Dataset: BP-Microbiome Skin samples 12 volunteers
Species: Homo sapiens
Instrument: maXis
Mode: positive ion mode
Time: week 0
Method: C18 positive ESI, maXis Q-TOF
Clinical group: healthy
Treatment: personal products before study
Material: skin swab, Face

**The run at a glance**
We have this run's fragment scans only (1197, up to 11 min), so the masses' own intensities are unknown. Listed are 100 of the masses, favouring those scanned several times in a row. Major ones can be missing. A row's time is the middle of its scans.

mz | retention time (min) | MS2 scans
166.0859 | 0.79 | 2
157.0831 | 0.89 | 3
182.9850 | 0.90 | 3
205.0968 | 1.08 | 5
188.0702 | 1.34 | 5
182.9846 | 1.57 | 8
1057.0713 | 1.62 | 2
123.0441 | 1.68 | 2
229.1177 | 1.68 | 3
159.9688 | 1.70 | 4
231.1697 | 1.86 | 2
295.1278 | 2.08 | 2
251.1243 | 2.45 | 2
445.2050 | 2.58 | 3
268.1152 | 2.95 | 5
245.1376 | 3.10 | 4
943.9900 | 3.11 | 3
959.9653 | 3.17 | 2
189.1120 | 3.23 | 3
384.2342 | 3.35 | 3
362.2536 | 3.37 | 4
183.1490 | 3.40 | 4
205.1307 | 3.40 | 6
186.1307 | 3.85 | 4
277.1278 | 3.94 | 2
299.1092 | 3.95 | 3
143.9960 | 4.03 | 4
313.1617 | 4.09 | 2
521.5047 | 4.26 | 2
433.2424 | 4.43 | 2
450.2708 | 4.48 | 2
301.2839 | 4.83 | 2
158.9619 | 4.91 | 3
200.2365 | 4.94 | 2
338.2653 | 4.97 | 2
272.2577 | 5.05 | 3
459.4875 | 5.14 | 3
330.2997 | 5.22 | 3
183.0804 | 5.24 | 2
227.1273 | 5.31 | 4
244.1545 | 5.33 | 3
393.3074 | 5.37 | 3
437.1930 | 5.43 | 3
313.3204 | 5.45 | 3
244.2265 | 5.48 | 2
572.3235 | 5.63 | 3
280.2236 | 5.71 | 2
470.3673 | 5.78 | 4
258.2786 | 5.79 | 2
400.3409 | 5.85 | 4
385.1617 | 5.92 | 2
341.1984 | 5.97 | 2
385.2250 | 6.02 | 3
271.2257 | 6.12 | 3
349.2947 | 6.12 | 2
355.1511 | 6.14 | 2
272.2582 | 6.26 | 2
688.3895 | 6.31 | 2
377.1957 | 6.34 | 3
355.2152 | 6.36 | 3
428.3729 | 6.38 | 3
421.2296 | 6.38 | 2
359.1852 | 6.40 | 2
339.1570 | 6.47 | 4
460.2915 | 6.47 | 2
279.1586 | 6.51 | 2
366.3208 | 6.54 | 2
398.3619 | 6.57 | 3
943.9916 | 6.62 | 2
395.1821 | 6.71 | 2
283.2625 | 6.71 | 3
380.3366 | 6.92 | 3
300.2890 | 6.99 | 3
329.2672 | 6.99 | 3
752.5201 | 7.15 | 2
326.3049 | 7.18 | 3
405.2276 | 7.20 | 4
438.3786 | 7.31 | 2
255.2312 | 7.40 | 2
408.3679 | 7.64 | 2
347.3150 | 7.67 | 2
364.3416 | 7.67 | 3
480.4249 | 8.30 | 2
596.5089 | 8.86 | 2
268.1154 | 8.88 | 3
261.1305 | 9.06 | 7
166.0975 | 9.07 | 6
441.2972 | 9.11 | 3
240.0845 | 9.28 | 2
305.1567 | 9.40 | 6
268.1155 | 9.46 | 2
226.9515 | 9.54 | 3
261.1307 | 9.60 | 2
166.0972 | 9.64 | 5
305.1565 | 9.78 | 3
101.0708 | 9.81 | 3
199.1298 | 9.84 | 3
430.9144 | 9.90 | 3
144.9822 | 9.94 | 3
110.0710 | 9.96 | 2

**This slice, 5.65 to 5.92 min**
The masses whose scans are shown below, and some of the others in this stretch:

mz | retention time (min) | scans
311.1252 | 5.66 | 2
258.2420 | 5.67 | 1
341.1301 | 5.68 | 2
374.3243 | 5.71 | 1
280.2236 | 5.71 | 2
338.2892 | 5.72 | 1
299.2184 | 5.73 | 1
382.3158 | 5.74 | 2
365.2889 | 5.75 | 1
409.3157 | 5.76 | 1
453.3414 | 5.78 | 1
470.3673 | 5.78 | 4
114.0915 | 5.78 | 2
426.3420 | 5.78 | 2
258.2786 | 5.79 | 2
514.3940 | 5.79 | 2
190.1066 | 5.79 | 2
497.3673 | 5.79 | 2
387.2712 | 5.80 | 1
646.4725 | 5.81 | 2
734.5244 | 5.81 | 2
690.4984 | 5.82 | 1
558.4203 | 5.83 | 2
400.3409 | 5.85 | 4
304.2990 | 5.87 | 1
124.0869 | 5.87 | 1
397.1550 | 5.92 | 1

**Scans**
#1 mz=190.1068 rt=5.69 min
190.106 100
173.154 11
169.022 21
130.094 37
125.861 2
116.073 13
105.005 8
Best ion formula, uncertain: C8H16NO4+. This scan alone may not settle the call.

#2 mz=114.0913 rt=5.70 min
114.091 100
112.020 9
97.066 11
Ion formula C6H12NO+; adduct and structure open. This scan alone may not settle the call. Confidence 0.96.
Fragment ions:
  97.066 C6H9O+
  114.091 C6H12NO+ (precursor)

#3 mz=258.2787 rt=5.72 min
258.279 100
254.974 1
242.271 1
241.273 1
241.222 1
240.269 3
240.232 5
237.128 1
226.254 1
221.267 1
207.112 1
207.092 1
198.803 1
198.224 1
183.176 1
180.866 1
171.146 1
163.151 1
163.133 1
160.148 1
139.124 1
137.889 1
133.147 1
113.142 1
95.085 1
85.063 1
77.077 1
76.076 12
Ion C16H36NO+, likely [M+H]+ of C16H35NO; structure open. Confidence 0.78.
Fragment ions:
  76.076 C3H10NO+
  95.085 C7H11+
  226.254 C15H32N+
  240.269 C16H34N+
  258.279 C16H36NO+ (precursor)

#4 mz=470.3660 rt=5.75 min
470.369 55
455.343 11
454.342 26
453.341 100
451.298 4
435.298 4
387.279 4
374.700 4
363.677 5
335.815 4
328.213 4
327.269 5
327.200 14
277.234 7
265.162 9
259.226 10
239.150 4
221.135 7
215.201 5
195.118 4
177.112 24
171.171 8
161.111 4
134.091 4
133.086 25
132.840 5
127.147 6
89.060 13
Best ion formula, uncertain: C23H52NO8+. This spectrum alone may not be enough to confirm it. Confidence 0.59.
Ranked candidates for C23H48O8 [M+NH4]+:
  CCOCC(C)OCC(C)OCC(C)OCC(C)OCC(C)OCC(C)OCC(C)O 18%
  CCOC(C)COC(C)COC(C)COC(C)COC(C)COC(C)COC(C)CO 5%
  not listed 77%
Fragment ions:
  89.060 C4H9O2+
  127.147 C9H19+
  133.086 C6H13O3+
  177.112 C8H17O4+
  195.118 C15H15+
  215.201 C13H27O2+
  239.150 C10H23O6+
  327.200 C14H31O8+
  453.341 C23H49O8+
  470.369 C23H52NO8+ (precursor)

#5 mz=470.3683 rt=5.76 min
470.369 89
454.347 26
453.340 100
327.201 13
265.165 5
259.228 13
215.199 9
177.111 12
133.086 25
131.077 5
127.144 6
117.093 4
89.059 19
Tentatively CCCCCCCCCOCCOCCOCCOCCOCCOCCOCCO (C23H48O8, [M+NH4]+). Confidence 0.51.
Ranked candidates for C23H48O8 [M+NH4]+:
  CCCCCCCCCOCCOCCOCCOCCOCCOCCOCCO 51%
  not listed 49%
Fragment ions:
  89.059 C4H9O2+
  133.086 C6H13O3+
  177.111 C8H17O4+
  215.199 C13H27O2+
  327.201 C14H31O8+
  453.340 C23H49O8+
  470.369 C23H52NO8+ (precursor)

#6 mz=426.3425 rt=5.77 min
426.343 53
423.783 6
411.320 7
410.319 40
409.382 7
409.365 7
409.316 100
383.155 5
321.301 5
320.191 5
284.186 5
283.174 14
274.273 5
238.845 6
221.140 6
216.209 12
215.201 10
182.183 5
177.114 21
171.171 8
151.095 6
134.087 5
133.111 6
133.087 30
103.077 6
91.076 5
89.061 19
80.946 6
Mass differences fit NH3 to 409.316. Fragments with one fitting formula: 91.076 C4H11O2+, 89.061 C4H9O2+. No confident formula. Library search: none.

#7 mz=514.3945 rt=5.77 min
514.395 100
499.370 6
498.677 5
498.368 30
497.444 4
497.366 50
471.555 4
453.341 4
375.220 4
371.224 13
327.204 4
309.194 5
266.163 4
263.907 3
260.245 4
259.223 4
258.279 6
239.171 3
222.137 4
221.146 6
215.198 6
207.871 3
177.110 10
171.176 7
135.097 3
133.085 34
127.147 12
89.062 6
Best ion formula, uncertain: C25H56NO9+. This spectrum alone may not be enough to confirm it. Confidence 0.56.
Fragment ions:
  127.147 C9H19+
  133.085 C6H13O3+
  258.279 C16H36NO+
  327.204 C14H31O8+
  371.224 C16H35O9+
  453.341 C23H49O8+
  497.366 C25H53O9+
  514.395 C25H56NO9+ (precursor)

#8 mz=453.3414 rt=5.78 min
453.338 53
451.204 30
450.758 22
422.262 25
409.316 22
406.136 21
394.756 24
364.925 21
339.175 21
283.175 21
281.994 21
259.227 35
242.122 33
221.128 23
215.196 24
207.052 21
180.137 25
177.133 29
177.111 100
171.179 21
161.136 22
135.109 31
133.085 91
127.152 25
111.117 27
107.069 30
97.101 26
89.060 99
Comes out with scan 5, and the two masses fit one molecule, C23H48O8, as [M+NH4]+ there and [M+H]+ here. The ion is then C23H49O8+.

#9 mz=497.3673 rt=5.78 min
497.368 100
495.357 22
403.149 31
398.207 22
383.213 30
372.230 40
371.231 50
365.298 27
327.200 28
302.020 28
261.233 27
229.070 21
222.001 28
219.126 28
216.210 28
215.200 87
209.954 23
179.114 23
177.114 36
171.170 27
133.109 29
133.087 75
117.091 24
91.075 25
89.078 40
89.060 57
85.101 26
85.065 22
Fragments with one fitting formula: 91.075 C4H11O2+, 89.060 C4H9O2+, 85.101 C6H13+. No confident formula. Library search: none.

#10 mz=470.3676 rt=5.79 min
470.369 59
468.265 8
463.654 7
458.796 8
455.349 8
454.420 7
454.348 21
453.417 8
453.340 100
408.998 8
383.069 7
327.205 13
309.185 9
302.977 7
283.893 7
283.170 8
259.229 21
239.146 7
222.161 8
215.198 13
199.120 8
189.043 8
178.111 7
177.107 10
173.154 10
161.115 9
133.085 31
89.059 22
Ion C23H52NO8+, likely [M+NH4]+ of C23H48O8; structure open. This scan alone may not settle the call. Confidence 0.90.
Ranked candidates for C23H48O8 [M+NH4]+:
  CCCCCCCCCOCCOCCOCCOCCOCCOCCOCCO 43%
  not listed 57%
Fragment ions:
  89.059 C4H9O2+
  133.085 C6H13O3+
  173.154 C10H21O2+
  453.340 C23H49O8+
  470.369 C23H52NO8+ (precursor)

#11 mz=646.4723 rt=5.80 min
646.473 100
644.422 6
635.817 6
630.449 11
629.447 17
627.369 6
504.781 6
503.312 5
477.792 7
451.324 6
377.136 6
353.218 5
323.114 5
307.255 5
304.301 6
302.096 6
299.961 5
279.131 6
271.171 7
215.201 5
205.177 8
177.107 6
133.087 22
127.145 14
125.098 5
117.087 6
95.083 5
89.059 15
Mass differences fit NH3 to 629.447. Fragments with one fitting formula: 89.059 C4H9O2+. No confident formula. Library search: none.

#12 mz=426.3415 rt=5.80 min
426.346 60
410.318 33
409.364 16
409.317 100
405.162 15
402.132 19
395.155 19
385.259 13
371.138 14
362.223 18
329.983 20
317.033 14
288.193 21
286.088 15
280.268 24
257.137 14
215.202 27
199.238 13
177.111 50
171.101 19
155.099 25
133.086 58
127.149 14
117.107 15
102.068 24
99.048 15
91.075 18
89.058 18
Best ion formula, uncertain: C21H48NO7+. This spectrum alone may not be enough to confirm it.

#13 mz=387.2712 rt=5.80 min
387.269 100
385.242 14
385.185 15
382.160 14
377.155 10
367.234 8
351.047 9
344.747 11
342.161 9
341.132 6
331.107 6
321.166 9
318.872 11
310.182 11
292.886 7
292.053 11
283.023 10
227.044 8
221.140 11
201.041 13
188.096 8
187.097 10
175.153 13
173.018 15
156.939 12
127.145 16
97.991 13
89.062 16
Ion formula C19H40NaO6+; adduct and structure open. This ion alone may not settle the call. Some main peaks are unassigned, so the spectrum may be mixed.

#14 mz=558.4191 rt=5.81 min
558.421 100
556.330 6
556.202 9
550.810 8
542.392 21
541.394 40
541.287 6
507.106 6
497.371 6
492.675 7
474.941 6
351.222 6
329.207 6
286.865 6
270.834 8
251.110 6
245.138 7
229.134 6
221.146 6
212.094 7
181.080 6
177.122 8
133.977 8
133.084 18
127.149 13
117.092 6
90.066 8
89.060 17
Best ion formula, uncertain: C27H60NO10+. This ion alone may not settle the call.

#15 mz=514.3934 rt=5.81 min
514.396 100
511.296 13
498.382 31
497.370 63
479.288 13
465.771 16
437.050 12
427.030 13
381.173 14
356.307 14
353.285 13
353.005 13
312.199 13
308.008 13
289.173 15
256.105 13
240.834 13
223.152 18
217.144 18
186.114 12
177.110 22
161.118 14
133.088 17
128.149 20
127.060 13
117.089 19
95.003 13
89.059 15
Mass differences fit NH3 to 497.370. Fragments with one fitting formula: 89.059 C4H9O2+. No confident formula. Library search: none.

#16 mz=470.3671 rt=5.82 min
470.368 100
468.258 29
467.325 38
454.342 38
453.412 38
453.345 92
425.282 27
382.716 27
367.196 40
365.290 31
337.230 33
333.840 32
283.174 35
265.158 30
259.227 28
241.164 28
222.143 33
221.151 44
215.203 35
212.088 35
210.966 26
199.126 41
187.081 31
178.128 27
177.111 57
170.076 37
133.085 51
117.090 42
Ion formula C23H52NO8+; adduct and structure open. This scan alone may not settle the call. Some main peaks are unassigned, so the spectrum may be mixed.

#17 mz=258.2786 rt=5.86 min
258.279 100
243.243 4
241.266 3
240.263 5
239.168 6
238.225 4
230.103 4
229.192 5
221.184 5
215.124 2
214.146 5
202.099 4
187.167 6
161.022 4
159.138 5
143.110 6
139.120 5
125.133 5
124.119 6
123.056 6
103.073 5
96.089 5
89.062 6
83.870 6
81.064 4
Best ion formula, uncertain: C16H36NO+. This scan alone may not settle the call.

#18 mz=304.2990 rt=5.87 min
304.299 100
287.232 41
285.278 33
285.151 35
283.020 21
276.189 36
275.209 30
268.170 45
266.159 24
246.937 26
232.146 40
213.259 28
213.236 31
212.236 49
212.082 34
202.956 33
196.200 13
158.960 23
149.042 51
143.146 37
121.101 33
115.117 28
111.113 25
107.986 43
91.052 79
Best ion formula, uncertain: C21H38N+. Some main peaks are unassigned, so the spectrum may be mixed.

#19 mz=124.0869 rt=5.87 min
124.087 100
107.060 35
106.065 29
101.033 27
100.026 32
Ion C6H10N3+, likely [M+H]+ of C6H9N3; structure open.

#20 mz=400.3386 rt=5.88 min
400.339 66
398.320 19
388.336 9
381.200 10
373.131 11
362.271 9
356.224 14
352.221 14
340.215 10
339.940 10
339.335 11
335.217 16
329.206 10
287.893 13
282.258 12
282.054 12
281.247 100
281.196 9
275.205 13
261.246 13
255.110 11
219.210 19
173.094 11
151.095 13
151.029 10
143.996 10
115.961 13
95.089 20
Best ion formula, uncertain: C23H46NO4+. This scan alone may not settle the call. Some main peaks are unassigned, so the spectrum may be mixed.

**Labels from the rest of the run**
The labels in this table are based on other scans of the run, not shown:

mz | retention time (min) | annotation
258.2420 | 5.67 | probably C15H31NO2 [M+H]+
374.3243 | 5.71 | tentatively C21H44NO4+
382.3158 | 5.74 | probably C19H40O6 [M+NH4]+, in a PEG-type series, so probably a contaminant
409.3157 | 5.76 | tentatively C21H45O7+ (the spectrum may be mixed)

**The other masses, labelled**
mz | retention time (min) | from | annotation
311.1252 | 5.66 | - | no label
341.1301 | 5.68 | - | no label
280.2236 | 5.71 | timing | probably [M+Na]+ of the molecule that gives 258.2420 (C15H31NO2)
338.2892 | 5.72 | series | likely an ethoxylated polymer, in a series with steps of C2H4O
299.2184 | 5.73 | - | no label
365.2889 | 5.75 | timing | probably [M+H]+ of the molecule that gives 382.3158 (C19H40O6), in a PEG-type series, so probably a contaminant
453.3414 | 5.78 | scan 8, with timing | probably [M+H]+ of the molecule that gives 470.3673 (tentatively CCCCCCCCCOCCOCCOCCOCCOCCOCCOCCO), usually a lab contaminant
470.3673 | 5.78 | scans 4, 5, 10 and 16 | tentatively CCCCCCCCCOCCOCCOCCOCCOCCOCCOCCO, C23H48O8 [M+NH4]+, usually a lab contaminant
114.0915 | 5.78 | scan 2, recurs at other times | probably C6H12NO+ (perhaps background, or a peak's tail)
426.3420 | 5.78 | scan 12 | tentatively C21H48NO7+, in a PEG-type series, so probably a contaminant
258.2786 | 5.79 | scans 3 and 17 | probably C16H35NO [M+H]+
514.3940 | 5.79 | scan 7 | tentatively C25H56NO9+, in a PEG-type series, so probably a contaminant
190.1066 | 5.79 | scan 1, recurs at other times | tentatively C8H16NO4+ (perhaps background, or a peak's tail)
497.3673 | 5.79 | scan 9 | no label
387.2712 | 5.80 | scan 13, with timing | probably [M+Na]+ of the molecule that gives 382.3158 (C19H40O6), in a PEG-type series, so probably a contaminant
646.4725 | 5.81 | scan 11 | no label
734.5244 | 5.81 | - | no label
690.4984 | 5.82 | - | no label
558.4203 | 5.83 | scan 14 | tentatively C27H60NO10+, in a PEG-type series, so probably a contaminant
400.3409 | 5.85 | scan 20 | tentatively C23H46NO4+ (the spectrum may be mixed)
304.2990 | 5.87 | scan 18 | tentatively C21H38N+ (the spectrum may be mixed)
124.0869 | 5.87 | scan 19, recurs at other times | probably C6H9N3 [M+H]+ (perhaps background, or a peak's tail)
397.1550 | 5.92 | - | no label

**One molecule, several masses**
- At 5.67 min, 2 masses probably come from one molecule, C15H31NO2: 258.2420 [M+H]+ and 280.2236 [M+Na]+.
- At 5.74 min, 3 masses probably come from one molecule, C19H40O6, in a PEG-type series, so probably a contaminant: 382.3158 [M+NH4]+, 365.2889 [M+H]+ and 387.2712 [M+Na]+.
- At 5.78 min, 2 masses probably come from one molecule, tentatively CCCCCCCCCOCCOCCOCCOCCOCCOCCOCCO (C23H48O8), usually a lab contaminant: 470.3673 [M+NH4]+ and 453.3414 [M+H]+.